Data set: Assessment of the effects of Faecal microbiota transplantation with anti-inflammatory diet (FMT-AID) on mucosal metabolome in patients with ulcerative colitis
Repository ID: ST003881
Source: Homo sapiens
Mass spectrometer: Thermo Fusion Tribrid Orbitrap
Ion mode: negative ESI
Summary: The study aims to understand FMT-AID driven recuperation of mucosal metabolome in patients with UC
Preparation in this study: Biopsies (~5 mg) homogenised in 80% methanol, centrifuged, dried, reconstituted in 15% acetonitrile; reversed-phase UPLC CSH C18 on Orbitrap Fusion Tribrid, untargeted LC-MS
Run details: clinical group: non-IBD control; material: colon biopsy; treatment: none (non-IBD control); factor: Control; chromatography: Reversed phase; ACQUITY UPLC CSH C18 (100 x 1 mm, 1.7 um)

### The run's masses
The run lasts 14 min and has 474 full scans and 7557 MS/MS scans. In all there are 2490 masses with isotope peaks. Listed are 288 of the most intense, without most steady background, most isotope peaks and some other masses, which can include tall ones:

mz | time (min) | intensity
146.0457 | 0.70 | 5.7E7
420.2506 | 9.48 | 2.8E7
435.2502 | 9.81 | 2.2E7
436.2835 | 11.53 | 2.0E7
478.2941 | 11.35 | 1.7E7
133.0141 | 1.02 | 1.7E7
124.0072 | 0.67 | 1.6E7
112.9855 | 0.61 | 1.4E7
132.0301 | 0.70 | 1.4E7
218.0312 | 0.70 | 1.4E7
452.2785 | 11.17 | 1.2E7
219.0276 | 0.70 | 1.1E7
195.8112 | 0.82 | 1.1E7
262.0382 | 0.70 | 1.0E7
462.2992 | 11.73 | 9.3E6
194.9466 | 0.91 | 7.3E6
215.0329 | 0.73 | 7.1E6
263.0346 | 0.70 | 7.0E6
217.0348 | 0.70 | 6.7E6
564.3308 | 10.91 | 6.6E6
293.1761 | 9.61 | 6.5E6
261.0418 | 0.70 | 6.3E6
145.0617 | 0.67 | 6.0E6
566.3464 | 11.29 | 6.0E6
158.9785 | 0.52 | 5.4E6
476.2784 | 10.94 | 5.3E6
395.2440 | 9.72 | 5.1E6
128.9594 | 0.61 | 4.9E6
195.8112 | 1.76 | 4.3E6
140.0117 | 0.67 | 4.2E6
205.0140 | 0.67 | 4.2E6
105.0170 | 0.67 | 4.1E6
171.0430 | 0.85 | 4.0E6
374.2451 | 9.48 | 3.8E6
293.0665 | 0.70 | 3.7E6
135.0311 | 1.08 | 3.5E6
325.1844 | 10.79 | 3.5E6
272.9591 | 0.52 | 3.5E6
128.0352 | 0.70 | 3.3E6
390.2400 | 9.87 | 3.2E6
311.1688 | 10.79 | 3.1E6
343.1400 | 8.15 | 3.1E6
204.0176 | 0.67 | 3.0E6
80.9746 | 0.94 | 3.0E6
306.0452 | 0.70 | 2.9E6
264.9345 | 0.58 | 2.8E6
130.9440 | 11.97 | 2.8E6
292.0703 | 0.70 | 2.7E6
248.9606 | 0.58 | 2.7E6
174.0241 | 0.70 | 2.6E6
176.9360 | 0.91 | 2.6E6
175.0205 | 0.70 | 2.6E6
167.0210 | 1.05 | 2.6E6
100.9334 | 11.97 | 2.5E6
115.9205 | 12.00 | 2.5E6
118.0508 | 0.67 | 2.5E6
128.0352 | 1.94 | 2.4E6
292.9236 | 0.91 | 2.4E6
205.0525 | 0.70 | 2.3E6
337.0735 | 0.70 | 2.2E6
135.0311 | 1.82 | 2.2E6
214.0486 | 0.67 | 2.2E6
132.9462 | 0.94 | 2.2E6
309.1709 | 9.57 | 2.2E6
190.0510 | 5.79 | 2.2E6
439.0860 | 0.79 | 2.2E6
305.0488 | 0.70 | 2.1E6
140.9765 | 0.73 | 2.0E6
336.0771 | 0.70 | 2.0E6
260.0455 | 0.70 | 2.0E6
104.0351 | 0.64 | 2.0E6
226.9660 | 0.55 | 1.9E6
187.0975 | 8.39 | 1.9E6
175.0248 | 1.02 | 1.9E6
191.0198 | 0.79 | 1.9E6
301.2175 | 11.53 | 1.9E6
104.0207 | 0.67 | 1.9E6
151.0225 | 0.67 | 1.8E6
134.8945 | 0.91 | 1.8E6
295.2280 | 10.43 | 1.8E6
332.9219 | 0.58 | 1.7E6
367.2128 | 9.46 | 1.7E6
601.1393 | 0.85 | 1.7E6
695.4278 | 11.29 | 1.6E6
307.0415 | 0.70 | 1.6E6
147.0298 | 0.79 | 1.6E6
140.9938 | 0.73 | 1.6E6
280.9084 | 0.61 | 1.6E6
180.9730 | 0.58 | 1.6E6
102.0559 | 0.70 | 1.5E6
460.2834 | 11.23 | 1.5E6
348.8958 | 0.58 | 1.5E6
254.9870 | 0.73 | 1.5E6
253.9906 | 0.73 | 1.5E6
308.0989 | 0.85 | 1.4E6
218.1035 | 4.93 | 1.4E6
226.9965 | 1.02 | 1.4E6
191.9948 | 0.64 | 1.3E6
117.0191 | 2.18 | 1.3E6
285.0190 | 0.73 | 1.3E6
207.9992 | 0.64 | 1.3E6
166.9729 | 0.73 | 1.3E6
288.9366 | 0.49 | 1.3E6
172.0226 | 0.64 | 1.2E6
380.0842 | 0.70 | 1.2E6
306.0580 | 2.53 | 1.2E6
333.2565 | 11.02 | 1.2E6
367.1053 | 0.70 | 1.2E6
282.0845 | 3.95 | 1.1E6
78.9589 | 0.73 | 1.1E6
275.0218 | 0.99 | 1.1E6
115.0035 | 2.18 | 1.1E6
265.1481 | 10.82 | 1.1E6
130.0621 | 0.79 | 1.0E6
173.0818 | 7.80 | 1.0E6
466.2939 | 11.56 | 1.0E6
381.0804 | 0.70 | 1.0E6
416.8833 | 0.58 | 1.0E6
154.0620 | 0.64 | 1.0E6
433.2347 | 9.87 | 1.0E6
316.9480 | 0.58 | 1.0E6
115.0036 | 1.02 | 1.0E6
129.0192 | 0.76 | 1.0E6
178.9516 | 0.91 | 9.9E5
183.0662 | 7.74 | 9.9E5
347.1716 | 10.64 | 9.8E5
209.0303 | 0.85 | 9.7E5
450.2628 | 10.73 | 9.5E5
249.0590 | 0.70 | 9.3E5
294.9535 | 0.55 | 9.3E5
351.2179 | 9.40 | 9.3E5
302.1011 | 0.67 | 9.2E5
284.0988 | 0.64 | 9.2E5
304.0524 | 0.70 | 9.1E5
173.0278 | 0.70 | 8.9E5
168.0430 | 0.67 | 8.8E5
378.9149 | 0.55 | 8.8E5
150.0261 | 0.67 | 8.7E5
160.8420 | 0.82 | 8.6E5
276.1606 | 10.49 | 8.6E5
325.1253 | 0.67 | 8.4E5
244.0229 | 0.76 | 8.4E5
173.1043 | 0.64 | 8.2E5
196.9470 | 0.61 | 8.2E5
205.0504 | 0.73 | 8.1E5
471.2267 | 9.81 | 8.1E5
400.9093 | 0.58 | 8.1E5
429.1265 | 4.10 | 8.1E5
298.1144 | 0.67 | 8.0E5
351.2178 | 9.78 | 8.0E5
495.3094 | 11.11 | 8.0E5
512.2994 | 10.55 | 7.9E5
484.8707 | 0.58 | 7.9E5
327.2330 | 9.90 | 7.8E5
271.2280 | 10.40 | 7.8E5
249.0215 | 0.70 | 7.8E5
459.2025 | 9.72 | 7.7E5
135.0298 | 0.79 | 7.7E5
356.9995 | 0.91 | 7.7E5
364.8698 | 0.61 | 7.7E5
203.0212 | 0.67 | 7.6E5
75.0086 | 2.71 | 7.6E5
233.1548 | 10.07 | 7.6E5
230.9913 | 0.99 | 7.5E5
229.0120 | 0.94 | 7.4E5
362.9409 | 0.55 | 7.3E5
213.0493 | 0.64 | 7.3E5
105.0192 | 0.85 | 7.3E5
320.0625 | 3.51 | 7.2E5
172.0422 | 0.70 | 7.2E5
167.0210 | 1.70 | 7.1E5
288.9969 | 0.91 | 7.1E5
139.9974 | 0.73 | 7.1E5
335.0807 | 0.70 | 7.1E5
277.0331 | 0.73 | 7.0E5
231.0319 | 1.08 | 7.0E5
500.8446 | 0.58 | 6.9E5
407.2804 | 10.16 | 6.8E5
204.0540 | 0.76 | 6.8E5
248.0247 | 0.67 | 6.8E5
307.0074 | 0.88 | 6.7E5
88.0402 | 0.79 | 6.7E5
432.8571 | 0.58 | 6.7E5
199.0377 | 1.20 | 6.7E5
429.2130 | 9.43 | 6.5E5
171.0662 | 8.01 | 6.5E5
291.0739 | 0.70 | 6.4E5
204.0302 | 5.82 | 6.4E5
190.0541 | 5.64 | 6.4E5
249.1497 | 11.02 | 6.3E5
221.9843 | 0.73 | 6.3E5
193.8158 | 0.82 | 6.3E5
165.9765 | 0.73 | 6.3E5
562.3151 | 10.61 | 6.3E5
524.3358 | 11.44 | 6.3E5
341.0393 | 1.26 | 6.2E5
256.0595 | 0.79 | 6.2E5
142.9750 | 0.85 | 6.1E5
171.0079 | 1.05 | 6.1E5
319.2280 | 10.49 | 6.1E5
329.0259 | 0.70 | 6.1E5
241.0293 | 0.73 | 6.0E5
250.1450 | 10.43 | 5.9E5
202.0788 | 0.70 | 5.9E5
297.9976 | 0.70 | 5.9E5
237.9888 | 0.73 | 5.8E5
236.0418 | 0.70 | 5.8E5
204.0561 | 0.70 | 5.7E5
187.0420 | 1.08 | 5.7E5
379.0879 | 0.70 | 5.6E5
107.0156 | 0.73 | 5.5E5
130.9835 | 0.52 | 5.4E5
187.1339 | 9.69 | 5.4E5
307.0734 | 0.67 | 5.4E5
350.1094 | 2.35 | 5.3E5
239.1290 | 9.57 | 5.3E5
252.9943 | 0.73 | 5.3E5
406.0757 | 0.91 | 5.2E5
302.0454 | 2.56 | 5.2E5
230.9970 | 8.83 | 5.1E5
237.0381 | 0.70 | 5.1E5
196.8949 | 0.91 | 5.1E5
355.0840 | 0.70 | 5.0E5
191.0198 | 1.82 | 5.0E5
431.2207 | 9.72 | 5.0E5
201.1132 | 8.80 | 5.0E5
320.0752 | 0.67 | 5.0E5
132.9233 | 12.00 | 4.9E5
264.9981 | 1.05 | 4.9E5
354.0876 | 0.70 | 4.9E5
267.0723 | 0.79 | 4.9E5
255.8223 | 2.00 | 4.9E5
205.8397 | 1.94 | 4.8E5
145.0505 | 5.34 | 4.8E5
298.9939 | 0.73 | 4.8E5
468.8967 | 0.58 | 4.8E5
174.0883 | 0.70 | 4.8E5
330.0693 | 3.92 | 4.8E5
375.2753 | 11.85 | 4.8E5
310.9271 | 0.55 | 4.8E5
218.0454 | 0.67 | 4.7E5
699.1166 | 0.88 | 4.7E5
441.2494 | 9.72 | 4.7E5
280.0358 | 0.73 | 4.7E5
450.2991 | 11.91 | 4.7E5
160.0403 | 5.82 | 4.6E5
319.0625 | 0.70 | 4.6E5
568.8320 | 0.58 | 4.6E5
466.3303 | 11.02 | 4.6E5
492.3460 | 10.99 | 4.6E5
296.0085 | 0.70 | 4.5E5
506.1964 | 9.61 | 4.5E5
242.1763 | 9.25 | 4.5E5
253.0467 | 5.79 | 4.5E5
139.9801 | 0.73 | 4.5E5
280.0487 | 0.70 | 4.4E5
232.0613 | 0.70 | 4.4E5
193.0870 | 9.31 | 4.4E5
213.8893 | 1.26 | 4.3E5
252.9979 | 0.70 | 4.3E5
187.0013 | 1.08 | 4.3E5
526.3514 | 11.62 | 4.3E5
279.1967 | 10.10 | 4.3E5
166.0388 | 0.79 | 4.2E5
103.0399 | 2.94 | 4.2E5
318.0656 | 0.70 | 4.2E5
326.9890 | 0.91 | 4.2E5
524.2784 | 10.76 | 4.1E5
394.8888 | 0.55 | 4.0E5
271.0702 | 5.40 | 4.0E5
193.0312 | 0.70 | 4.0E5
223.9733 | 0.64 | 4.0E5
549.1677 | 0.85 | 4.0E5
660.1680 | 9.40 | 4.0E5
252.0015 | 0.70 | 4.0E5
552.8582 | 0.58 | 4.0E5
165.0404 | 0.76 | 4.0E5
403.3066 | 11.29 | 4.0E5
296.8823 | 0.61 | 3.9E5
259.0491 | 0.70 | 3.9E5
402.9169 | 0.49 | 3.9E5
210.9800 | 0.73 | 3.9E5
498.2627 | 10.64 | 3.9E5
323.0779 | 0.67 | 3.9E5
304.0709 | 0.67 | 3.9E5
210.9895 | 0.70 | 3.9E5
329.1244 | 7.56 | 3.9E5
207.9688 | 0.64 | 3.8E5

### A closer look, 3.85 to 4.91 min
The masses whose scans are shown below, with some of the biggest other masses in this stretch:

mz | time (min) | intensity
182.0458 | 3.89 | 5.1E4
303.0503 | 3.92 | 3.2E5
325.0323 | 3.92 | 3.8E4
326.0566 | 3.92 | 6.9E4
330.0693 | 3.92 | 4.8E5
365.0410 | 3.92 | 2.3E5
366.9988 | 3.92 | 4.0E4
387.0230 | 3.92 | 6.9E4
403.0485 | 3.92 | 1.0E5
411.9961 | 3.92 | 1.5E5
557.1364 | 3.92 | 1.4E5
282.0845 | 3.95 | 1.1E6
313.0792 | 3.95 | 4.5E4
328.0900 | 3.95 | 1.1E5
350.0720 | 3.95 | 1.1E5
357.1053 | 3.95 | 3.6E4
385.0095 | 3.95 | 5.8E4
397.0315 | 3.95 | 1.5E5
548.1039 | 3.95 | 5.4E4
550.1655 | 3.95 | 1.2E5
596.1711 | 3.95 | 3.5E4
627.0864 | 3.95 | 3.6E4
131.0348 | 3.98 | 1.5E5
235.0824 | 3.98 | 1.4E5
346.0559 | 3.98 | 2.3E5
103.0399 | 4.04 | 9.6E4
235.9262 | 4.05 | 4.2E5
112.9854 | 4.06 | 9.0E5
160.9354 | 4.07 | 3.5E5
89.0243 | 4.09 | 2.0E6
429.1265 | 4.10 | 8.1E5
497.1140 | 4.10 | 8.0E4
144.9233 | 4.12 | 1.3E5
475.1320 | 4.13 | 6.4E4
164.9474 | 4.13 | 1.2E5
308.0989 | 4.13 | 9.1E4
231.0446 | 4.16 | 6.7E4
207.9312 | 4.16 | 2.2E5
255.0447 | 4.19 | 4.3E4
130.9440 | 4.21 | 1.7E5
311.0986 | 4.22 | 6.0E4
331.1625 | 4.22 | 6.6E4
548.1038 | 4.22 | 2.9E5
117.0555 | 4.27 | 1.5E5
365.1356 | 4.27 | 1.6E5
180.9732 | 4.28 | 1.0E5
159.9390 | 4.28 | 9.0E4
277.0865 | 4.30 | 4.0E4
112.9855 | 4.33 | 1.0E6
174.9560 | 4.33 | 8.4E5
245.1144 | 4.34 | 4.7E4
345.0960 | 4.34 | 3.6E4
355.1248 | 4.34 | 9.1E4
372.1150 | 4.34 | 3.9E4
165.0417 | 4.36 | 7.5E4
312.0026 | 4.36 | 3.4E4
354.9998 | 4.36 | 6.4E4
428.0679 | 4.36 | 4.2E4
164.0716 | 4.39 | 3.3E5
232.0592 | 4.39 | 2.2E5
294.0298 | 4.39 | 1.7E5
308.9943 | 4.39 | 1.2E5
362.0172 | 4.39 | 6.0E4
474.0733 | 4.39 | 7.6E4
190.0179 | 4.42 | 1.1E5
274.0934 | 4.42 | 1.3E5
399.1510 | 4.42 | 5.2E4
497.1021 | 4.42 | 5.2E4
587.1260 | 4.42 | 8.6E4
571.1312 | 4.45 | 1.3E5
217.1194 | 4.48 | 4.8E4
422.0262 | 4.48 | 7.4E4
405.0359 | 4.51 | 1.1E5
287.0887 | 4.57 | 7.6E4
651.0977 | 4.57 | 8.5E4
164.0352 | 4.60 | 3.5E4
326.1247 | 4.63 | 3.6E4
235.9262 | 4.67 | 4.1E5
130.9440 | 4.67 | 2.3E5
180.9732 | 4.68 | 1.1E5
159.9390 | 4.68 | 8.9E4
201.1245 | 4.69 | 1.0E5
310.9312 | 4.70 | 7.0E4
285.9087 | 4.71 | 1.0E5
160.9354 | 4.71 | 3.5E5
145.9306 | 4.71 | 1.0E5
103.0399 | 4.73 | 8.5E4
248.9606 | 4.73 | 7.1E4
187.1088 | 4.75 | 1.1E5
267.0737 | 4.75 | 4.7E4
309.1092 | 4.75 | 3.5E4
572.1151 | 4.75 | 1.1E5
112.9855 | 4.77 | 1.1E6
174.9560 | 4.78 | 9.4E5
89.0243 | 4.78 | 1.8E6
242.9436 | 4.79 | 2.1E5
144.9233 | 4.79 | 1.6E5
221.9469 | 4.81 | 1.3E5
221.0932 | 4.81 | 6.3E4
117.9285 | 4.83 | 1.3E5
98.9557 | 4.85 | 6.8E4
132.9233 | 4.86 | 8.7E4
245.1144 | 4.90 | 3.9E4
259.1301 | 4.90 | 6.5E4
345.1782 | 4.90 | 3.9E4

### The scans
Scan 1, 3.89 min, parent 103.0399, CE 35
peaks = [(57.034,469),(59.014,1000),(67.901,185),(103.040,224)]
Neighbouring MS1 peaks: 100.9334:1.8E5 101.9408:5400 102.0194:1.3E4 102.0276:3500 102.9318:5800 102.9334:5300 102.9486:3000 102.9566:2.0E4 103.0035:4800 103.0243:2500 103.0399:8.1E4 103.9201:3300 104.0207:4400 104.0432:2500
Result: The ion is C4H7O3-. Confidence 0.92.
Peak formulas, by exact mass: 103.040 = C4H7O3- (precursor) | 59.014 = C2H3O2- loss of C2H4O | 57.034 = C3H5O- loss of CH2O2

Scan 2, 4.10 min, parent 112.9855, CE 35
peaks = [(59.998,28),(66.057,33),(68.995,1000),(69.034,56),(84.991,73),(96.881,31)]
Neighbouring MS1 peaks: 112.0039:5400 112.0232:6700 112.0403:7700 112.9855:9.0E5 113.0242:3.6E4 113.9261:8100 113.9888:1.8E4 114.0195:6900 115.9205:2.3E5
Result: Likely Trifluoroacetic acid, O=C(O)C(F)(F)F (C2HF3O2, [M-H]-). Confidence 0.81. Likely class: Carboxylic acids and derivatives.
Candidates for C2HF3O2 [M-H]-, with the chance of each: 81% Trifluoroacetic acid, O=C(O)C(F)(F)F | 19% something else
Peak formulas, by exact mass: 84.991 = CF3O- loss of CO | 68.995 = CF3- loss of CO2

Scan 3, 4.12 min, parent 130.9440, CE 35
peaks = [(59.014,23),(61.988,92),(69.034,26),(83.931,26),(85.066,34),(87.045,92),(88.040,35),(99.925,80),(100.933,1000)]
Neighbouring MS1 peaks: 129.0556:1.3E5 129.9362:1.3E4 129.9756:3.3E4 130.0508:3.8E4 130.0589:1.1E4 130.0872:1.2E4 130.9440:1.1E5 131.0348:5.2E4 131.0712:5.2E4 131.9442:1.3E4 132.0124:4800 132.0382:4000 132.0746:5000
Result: Likely inorganic or metal-containing ion. Confidence 0.80. The spectrum may be mixed.

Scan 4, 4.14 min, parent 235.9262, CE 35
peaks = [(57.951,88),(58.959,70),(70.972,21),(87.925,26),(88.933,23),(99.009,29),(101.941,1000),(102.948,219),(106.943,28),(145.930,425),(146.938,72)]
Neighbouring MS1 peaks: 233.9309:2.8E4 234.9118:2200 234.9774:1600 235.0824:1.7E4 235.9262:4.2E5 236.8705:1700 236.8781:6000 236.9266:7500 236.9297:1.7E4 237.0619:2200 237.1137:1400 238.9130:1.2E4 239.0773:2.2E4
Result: Likely inorganic or metal-containing ion. Confidence 0.80.

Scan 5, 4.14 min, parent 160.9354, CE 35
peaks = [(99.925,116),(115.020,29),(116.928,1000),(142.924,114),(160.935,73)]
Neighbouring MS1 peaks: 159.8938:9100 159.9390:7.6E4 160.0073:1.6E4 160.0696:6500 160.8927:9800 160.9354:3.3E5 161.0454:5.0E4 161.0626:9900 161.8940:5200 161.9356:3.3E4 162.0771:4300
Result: Likely inorganic or metal-containing ion. Confidence 0.80.

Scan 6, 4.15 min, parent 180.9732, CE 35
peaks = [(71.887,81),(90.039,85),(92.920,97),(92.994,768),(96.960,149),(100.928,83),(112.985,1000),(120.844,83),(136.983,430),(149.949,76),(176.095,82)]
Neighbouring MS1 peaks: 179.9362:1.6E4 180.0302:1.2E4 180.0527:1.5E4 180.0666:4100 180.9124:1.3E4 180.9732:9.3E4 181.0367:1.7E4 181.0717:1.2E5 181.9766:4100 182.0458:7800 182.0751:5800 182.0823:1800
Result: Likely Trifluoroacetic acid, O=C(O)C(F)(F)F (C2HF3O2, [M-H+HCOONa]-). This ion alone may not settle the call. Confidence 0.73. The spectrum may be mixed.
Peak formulas, by exact mass: 136.983 = C2HF3NaO2- loss of CO2 | 112.985 = C2F3O2- loss of CHNaO2

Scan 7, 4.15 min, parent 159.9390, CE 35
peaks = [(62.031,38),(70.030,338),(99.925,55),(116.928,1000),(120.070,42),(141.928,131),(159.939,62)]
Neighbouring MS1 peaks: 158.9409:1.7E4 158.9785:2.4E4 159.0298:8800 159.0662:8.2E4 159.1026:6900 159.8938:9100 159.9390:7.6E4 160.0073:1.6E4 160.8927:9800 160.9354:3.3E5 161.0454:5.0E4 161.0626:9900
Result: Likely inorganic or metal-containing ion. Confidence 0.80.

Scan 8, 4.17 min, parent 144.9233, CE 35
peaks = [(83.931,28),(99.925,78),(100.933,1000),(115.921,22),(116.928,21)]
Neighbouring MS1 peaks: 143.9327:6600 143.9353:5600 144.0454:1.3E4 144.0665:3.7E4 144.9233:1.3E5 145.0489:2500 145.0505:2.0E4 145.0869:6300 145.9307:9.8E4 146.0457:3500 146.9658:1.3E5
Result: Likely inorganic or metal-containing ion. Confidence 0.80.

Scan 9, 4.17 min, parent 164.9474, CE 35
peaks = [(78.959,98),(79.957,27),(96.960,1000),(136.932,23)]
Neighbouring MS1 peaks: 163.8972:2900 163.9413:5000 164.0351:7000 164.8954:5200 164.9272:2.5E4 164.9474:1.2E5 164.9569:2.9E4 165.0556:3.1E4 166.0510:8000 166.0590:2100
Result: Likely inorganic or metal-containing ion. Confidence 0.80.

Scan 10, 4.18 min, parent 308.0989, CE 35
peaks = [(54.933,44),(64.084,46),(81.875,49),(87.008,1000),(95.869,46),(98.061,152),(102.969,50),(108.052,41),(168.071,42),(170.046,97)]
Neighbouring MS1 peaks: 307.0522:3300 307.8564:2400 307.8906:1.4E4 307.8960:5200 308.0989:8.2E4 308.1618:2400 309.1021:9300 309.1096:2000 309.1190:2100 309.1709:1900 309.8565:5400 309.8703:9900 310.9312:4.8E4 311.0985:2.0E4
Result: [M-H]- of C11H19NO9; best candidate, uncertain: N-acetylneuraminate, CC(=O)NC1C(O)CC(O)(C(=O)O)OC1C(O)C(O)CO. Confidence 0.52. Likely class: Organooxygen compounds.
Candidates for C11H19NO9 [M-H]-, with the chance of each: 52% N-acetylneuraminate, CC(=O)NC1C(O)CC(O)(C(=O)O)OC1C(O)C(O)CO | 8% Aceneuramic acid, CC(=O)NC(C(O)CC(=O)C(=O)O)C(O)C(O)C(O)CO | 40% something else
Peak formulas, by exact mass: 170.046 = C7H8NO4- | 98.061 = C5H8NO- | 87.008 = C3H3O3-

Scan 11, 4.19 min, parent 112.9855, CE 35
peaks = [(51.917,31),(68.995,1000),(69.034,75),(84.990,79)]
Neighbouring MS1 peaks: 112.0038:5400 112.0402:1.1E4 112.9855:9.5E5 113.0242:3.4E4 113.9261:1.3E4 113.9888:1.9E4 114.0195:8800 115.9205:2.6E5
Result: Likely Trifluoroacetic acid, O=C(O)C(F)(F)F (C2HF3O2, [M-H]-). Confidence 0.81.
Candidates for C2HF3O2 [M-H]-, with the chance of each: 81% Trifluoroacetic acid, O=C(O)C(F)(F)F | 19% something else
Peak formulas, by exact mass: 84.990 = CF3O- loss of CO | 68.995 = CF3- loss of CO2

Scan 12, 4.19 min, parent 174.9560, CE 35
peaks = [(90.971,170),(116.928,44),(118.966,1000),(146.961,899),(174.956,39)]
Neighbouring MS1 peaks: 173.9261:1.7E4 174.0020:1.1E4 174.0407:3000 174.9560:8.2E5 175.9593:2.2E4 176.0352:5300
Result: Probably not a sample metabolite as such: calcium adduct ion, CaC3H3O6-. Confidence 0.89.

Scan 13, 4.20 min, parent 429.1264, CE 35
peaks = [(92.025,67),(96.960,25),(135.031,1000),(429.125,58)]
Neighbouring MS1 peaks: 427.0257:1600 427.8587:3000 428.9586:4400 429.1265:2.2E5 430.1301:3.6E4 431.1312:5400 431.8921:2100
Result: Tentatively O=c1[nH]cnc2c1ncn2C1OC(CO)C(OC2OC(CO)C(O)C(O)C2O)C1O or a related isomer (C16H22N4O10, [M-H]-). Confidence 0.50. Likely class: Purine nucleosides.
Candidates for C16H22N4O10 [M-H]-, with the chance of each: 14% O=c1[nH]cnc2c1ncn2C1OC(CO)C(OC2OC(CO)C(O)C(O)C2O)C1O | 86% something else
Peak formulas, by exact mass: 429.125 = C16H21N4O10- (precursor) | 135.031 = C5H3N4O- | 92.025 = C4H2N3-

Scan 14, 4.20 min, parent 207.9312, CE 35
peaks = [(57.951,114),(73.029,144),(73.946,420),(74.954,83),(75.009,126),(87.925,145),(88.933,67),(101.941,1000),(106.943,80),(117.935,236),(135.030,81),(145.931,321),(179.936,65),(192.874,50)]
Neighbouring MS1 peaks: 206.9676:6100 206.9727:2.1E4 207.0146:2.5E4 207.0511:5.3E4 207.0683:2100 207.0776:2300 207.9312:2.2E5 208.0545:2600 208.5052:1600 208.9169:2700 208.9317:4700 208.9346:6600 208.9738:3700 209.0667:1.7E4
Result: Likely inorganic or metal-containing ion. Confidence 0.80.

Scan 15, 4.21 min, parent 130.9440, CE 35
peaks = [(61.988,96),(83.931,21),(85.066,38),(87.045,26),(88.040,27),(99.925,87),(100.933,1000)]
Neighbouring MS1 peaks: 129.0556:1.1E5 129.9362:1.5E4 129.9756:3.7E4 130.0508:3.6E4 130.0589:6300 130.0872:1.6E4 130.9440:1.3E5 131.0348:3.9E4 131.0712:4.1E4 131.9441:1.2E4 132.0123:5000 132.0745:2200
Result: Likely inorganic or metal-containing ion. Confidence 0.80.

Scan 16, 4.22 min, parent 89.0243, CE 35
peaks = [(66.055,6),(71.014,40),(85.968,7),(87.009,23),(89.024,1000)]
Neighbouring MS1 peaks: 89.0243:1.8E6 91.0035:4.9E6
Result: Ion C3H5O3-, likely [M-H]- of C3H6O3; structure open. Confidence 0.78.
Candidates for C3H6O3 [M-H]-, with the chance of each: 34% Dihydroxyacetone, O=C(CO)CO | 66% something else
Peak formulas, by exact mass: 89.024 = C3H5O3- (precursor) | 71.014 = C3H3O2- loss of H2O

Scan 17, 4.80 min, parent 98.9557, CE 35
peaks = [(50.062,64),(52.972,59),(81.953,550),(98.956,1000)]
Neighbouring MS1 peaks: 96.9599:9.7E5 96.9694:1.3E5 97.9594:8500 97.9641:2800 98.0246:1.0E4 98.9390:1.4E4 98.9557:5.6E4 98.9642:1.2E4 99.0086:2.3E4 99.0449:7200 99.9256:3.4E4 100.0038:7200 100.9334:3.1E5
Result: Likely inorganic or metal-containing ion. A better scan would help confirm this. Confidence 0.78. The spectrum may be mixed.

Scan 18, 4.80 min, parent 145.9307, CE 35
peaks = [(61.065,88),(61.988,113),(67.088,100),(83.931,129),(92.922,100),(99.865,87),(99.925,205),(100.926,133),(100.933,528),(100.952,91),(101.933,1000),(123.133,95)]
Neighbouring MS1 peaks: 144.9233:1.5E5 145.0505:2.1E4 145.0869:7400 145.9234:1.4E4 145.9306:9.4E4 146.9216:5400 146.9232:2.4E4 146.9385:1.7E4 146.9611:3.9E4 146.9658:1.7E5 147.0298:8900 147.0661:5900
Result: Likely inorganic or metal-containing ion. Confidence 0.80.

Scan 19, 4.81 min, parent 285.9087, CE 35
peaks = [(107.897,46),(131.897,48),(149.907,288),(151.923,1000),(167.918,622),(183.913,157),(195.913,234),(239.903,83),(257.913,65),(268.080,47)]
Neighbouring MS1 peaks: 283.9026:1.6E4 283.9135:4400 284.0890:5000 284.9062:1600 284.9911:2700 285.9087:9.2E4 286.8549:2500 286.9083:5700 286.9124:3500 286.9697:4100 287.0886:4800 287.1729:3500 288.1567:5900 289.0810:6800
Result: Likely inorganic or metal-containing ion. Confidence 0.80.

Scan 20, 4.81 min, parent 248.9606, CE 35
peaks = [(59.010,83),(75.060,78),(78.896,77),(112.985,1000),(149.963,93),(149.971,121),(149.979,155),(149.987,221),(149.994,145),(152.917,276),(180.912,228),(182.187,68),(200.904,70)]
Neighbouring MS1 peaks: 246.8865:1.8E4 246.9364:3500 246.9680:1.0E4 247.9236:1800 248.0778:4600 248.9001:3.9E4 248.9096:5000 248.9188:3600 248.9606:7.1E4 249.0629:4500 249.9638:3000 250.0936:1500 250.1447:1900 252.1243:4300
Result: Likely inorganic or metal-containing ion. Confidence 0.80.

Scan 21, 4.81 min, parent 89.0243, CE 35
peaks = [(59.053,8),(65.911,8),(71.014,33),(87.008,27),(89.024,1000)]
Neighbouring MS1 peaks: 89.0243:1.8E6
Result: Ion C3H5O3-, likely [M-H]- of C3H6O3; structure open.

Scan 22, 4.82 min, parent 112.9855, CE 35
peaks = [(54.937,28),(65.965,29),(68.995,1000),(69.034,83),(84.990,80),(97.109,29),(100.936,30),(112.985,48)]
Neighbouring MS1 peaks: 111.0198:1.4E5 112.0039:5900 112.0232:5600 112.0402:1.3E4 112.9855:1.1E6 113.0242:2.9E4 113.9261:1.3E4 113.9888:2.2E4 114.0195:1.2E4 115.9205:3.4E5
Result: Likely Trifluoroacetic acid, O=C(O)C(F)(F)F (C2HF3O2, [M-H]-). Confidence 0.81. Likely class: Carboxylic acids and derivatives.
Candidates for C2HF3O2 [M-H]-, with the chance of each: 81% Trifluoroacetic acid, O=C(O)C(F)(F)F | 19% something else
Peak formulas, by exact mass: 112.985 = C2F3O2- (precursor) | 84.990 = CF3O- loss of CO | 68.995 = CF3- loss of CO2

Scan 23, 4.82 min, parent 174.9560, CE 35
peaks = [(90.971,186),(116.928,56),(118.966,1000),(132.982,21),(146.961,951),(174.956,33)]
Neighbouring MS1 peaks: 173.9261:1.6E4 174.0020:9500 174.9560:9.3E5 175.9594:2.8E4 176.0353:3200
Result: Probably not a sample metabolite as such: calcium adduct ion, CaC3H3O6-. Confidence 0.89.

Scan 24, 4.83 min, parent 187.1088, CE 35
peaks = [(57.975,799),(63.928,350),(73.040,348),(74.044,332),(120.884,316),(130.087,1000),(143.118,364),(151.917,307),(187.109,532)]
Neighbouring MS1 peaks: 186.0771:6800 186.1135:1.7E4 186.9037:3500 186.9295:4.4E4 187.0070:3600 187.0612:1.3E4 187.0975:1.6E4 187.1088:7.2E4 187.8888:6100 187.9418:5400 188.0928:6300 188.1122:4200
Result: The ion is C8H15N2O3-. A better scan would help confirm this. The spectrum may be mixed.

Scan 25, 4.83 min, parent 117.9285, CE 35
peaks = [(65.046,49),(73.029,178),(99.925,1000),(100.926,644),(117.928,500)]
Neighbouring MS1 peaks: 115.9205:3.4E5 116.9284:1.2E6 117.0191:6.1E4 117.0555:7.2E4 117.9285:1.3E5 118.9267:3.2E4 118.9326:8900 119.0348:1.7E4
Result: Likely inorganic or metal-containing ion. Confidence 0.80.

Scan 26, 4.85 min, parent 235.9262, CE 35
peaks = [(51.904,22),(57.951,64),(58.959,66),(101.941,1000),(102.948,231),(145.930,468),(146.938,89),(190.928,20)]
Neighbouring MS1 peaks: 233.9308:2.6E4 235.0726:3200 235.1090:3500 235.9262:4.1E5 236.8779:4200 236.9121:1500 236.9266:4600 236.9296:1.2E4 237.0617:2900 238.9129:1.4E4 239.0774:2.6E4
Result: Likely inorganic or metal-containing ion. Confidence 0.80.

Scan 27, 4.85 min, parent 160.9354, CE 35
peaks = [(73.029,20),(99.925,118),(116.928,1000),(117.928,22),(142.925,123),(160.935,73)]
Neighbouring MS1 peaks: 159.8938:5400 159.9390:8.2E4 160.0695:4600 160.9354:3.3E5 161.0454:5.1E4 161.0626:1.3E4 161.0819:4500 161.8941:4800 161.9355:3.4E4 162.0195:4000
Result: Likely inorganic or metal-containing ion. Confidence 0.80.

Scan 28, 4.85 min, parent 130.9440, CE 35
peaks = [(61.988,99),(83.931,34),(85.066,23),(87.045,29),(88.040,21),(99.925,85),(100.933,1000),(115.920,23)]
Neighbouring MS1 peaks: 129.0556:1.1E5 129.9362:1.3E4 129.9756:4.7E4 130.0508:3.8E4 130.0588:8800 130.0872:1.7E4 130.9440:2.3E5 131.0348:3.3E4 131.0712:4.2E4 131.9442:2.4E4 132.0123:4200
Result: Likely inorganic or metal-containing ion. Confidence 0.80.

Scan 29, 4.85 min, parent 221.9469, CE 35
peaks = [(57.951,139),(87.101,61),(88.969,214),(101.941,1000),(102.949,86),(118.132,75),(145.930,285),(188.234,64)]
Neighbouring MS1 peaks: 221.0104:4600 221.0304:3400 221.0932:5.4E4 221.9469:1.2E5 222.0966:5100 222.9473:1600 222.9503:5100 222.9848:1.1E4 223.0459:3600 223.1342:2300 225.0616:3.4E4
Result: Likely inorganic or metal-containing ion. Confidence 0.80.

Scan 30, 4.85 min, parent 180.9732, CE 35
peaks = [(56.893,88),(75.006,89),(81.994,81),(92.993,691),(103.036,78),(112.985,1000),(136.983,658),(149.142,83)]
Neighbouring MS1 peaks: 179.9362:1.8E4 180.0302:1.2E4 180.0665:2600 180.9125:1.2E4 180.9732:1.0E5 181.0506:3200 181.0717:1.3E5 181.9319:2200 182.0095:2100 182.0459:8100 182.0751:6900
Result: [M-H+HCOONa]- of C2HF3O2; best candidate, uncertain: Trifluoroacetic acid, O=C(O)C(F)(F)F. This ion alone may not settle the call. Confidence 0.69. The spectrum may be mixed.
Peak formulas, by exact mass: 136.983 = C2HF3NaO2- loss of CO2 | 112.985 = C2F3O2- loss of CHNaO2

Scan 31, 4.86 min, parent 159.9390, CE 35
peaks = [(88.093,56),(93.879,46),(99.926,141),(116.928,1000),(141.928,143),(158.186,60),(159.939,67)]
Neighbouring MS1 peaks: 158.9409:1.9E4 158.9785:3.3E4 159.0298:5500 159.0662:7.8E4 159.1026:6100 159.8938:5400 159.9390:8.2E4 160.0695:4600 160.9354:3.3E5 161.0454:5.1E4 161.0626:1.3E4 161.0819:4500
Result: Likely inorganic or metal-containing ion. Confidence 0.80.

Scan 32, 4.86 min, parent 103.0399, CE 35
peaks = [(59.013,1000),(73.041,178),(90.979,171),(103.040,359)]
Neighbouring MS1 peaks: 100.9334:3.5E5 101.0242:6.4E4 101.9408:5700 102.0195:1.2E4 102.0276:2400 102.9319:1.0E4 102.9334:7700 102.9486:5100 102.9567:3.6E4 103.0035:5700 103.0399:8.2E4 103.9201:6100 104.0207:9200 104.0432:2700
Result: Best ion formula, uncertain: C4H7O3-. Confidence 0.54.
Peak formulas, by exact mass: 103.040 = C4H7O3- (precursor) | 59.013 = C2H3O2- loss of C2H4O

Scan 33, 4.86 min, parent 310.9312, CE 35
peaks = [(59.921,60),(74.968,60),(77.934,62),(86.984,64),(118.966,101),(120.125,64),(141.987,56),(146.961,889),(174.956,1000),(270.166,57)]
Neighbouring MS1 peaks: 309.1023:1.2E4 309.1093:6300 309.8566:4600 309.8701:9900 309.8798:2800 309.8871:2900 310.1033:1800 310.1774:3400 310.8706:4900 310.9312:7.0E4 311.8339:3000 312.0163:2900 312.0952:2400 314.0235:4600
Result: Likely inorganic or metal-containing ion. Confidence 0.80.

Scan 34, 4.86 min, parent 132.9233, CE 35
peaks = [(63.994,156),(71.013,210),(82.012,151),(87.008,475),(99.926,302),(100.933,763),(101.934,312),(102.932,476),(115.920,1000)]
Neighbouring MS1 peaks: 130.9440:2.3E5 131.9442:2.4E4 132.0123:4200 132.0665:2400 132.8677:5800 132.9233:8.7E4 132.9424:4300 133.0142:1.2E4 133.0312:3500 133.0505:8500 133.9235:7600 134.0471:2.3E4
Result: Likely inorganic or metal-containing ion. Confidence 0.80.

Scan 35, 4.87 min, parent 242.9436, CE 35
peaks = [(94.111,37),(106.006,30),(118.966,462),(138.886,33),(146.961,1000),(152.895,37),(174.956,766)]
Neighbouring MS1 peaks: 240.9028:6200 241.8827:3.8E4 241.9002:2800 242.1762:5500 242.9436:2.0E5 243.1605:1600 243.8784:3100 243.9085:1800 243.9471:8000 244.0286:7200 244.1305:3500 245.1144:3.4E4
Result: Likely inorganic or metal-containing ion. A better scan would help confirm this. Confidence 0.78.

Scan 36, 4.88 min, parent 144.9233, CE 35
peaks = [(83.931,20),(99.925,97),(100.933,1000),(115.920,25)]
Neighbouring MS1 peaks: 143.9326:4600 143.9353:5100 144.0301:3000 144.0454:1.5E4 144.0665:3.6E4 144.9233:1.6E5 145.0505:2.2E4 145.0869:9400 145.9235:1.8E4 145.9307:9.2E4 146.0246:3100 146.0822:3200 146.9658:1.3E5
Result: Likely inorganic or metal-containing ion. Confidence 0.80.

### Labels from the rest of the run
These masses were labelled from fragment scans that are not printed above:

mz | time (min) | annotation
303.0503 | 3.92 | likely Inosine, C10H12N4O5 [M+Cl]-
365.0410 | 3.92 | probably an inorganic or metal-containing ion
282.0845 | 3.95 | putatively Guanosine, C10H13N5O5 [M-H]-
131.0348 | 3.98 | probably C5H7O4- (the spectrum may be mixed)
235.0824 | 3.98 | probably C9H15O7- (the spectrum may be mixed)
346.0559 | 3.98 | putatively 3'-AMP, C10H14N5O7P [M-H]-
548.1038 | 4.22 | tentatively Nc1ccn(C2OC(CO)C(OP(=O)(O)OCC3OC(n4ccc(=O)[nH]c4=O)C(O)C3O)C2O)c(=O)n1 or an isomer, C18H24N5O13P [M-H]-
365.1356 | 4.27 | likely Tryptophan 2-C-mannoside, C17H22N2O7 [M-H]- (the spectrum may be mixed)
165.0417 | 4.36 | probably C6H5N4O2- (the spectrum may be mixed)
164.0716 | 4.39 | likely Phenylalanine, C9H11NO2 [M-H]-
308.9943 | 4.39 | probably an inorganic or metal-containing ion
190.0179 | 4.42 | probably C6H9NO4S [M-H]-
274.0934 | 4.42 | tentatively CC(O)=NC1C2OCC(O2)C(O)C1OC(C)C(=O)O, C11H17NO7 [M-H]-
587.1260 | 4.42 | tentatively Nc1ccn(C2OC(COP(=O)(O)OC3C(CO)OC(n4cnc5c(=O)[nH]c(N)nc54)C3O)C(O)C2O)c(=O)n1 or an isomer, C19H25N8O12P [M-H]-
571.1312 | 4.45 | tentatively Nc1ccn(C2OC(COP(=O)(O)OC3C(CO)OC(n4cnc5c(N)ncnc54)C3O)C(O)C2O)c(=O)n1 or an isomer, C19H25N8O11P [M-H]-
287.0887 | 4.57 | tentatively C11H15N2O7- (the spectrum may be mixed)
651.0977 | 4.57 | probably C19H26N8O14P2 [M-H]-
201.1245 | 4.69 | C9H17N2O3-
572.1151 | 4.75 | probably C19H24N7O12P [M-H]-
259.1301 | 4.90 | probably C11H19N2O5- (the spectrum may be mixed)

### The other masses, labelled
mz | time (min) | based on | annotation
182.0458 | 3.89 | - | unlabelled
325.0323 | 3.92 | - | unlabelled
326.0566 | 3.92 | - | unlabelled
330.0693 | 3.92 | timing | probably [M+NO3]- of the molecule that gives 303.0503 (likely Inosine)
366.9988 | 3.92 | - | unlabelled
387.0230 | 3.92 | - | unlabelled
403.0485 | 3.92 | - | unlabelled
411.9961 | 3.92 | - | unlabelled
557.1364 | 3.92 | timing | probably [2M+Na-2H]- of the molecule that gives 303.0503 (likely Inosine)
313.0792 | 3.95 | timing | probably [M+HCOO]- of the molecule that gives 303.0503 (likely Inosine)
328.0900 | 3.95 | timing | probably [M+HCOO]- of the molecule that gives 282.0845 (putatively Guanosine)
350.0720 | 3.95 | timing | probably [M-H+HCOONa]- of the molecule that gives 282.0845 (putatively Guanosine)
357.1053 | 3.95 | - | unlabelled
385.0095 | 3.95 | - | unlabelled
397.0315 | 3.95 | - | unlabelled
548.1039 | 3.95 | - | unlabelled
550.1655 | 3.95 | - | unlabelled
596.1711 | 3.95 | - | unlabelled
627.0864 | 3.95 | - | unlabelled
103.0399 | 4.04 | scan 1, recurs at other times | C4H7O3- (perhaps background, or a peak's tail)
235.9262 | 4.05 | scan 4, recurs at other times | probably an inorganic or metal-containing ion (perhaps background, or a peak's tail)
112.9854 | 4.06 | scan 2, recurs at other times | likely Trifluoroacetic acid, C2HF3O2 [M-H]-, usually a lab contaminant (perhaps background, or a peak's tail)
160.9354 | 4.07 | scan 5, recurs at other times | probably an inorganic or metal-containing ion (perhaps background, or a peak's tail)
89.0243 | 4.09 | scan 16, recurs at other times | probably C3H6O3 [M-H]- (perhaps background, or a peak's tail)
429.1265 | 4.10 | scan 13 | tentatively O=c1[nH]cnc2c1ncn2C1OC(CO)C(OC2OC(CO)C(O)C(O)C2O)C1O or an isomer, C16H22N4O10 [M-H]-
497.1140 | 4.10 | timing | probably [M-H+HCOONa]- of the molecule that gives 429.1265 (C16H22N4O10)
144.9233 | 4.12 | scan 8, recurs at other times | probably an inorganic or metal-containing ion (perhaps background, or a peak's tail)
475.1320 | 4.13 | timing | probably [M+HCOO]- of the molecule that gives 429.1265 (C16H22N4O10)
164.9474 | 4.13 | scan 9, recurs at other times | probably an inorganic or metal-containing ion (perhaps background, or a peak's tail)
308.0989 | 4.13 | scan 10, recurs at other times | tentatively N-acetylneuraminate, C11H19NO9 [M-H]- (perhaps background, or a peak's tail)
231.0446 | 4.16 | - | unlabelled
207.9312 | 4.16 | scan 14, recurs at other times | probably an inorganic or metal-containing ion (perhaps background, or a peak's tail)
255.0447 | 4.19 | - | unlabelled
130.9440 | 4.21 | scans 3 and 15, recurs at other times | probably an inorganic or metal-containing ion (perhaps background, or a peak's tail)
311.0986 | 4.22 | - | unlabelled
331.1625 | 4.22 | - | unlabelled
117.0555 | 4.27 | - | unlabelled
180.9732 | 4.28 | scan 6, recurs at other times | likely Trifluoroacetic acid, C2HF3O2 [M-H+HCOONa]- (the spectrum may be mixed), usually a lab contaminant (perhaps background, or a peak's tail)
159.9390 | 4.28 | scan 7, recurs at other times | probably an inorganic or metal-containing ion (perhaps background, or a peak's tail)
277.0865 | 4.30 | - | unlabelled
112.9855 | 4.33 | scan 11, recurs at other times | likely Trifluoroacetic acid, C2HF3O2 [M-H]-, usually a lab contaminant (perhaps background, or a peak's tail)
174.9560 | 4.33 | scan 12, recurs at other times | probably a calcium adduct ion (perhaps background, or a peak's tail)
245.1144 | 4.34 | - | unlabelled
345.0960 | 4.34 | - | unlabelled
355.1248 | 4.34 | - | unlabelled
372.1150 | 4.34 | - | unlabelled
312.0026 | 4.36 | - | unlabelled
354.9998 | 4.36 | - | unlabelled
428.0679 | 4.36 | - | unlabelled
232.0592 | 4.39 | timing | probably [M-H+HCOONa]- of the molecule that gives 164.0716 (likely Phenylalanine)
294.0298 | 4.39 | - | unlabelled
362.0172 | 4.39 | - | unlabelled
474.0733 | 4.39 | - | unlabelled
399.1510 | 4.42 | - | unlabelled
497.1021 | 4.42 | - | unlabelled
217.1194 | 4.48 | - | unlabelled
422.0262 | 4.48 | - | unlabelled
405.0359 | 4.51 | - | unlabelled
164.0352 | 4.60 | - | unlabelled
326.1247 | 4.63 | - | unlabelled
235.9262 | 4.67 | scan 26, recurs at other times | probably an inorganic or metal-containing ion (perhaps background, or a peak's tail)
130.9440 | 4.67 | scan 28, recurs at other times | probably an inorganic or metal-containing ion (perhaps background, or a peak's tail)
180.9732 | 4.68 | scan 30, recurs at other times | tentatively Trifluoroacetic acid, C2HF3O2 [M-H+HCOONa]- (the spectrum may be mixed), usually a lab contaminant (perhaps background, or a peak's tail)
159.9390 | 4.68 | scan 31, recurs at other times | probably an inorganic or metal-containing ion (perhaps background, or a peak's tail)
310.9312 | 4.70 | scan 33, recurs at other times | probably an inorganic or metal-containing ion (perhaps background, or a peak's tail)
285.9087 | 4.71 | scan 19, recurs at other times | probably an inorganic or metal-containing ion (perhaps background, or a peak's tail)
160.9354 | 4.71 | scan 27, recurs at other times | probably an inorganic or metal-containing ion (perhaps background, or a peak's tail)
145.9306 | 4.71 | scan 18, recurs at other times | probably an inorganic or metal-containing ion (perhaps background, or a peak's tail)
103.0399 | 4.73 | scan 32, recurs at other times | tentatively C4H7O3- (perhaps background, or a peak's tail)
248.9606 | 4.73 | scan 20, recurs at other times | probably an inorganic or metal-containing ion (perhaps background, or a peak's tail)
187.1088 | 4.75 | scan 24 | probably C8H15N2O3- (the spectrum may be mixed)
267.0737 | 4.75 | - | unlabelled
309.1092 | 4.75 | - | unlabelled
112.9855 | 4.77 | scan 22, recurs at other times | likely Trifluoroacetic acid, C2HF3O2 [M-H]-, usually a lab contaminant (perhaps background, or a peak's tail)
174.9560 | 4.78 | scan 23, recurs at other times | probably a calcium adduct ion (perhaps background, or a peak's tail)
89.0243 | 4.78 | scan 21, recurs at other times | probably C3H6O3 [M-H]- (perhaps background, or a peak's tail)
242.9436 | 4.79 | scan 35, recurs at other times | probably an inorganic or metal-containing ion (perhaps background, or a peak's tail)
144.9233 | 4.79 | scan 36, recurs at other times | probably an inorganic or metal-containing ion (perhaps background, or a peak's tail)
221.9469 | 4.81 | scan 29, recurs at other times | probably an inorganic or metal-containing ion (perhaps background, or a peak's tail)
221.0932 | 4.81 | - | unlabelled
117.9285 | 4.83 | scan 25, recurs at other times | probably an inorganic or metal-containing ion (perhaps background, or a peak's tail)
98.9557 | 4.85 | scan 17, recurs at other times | probably an inorganic or metal-containing ion (perhaps background, or a peak's tail)
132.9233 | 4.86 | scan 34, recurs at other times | probably an inorganic or metal-containing ion (perhaps background, or a peak's tail)
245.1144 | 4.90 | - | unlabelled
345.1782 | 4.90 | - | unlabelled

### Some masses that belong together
- At 3.92 min, 4 masses probably come from one molecule, likely Inosine (C10H12N4O5): 303.0503 [M+Cl]-, 313.0792 [M+HCOO]-, 330.0693 [M+NO3]- and 557.1364 [2M+Na-2H]-.
- At 3.95 min, 3 masses probably come from one molecule, putatively Guanosine (C10H13N5O5): 282.0845 [M-H]-, 328.0900 [M+HCOO]- and 350.0720 [M-H+HCOONa]-.
- At 4.10 min, 3 masses probably come from one molecule, tentatively O=c1[nH]cnc2c1ncn2C1OC(CO)C(OC2OC(CO)C(O)C(O)C2O)C1O or an isomer (C16H22N4O10): 429.1265 [M-H]-, 475.1320 [M+HCOO]- and 497.1140 [M-H+HCOONa]-.
- At 4.39 min, 2 masses probably come from one molecule, likely Phenylalanine (C9H11NO2): 164.0716 [M-H]- and 232.0592 [M-H+HCOONa]-.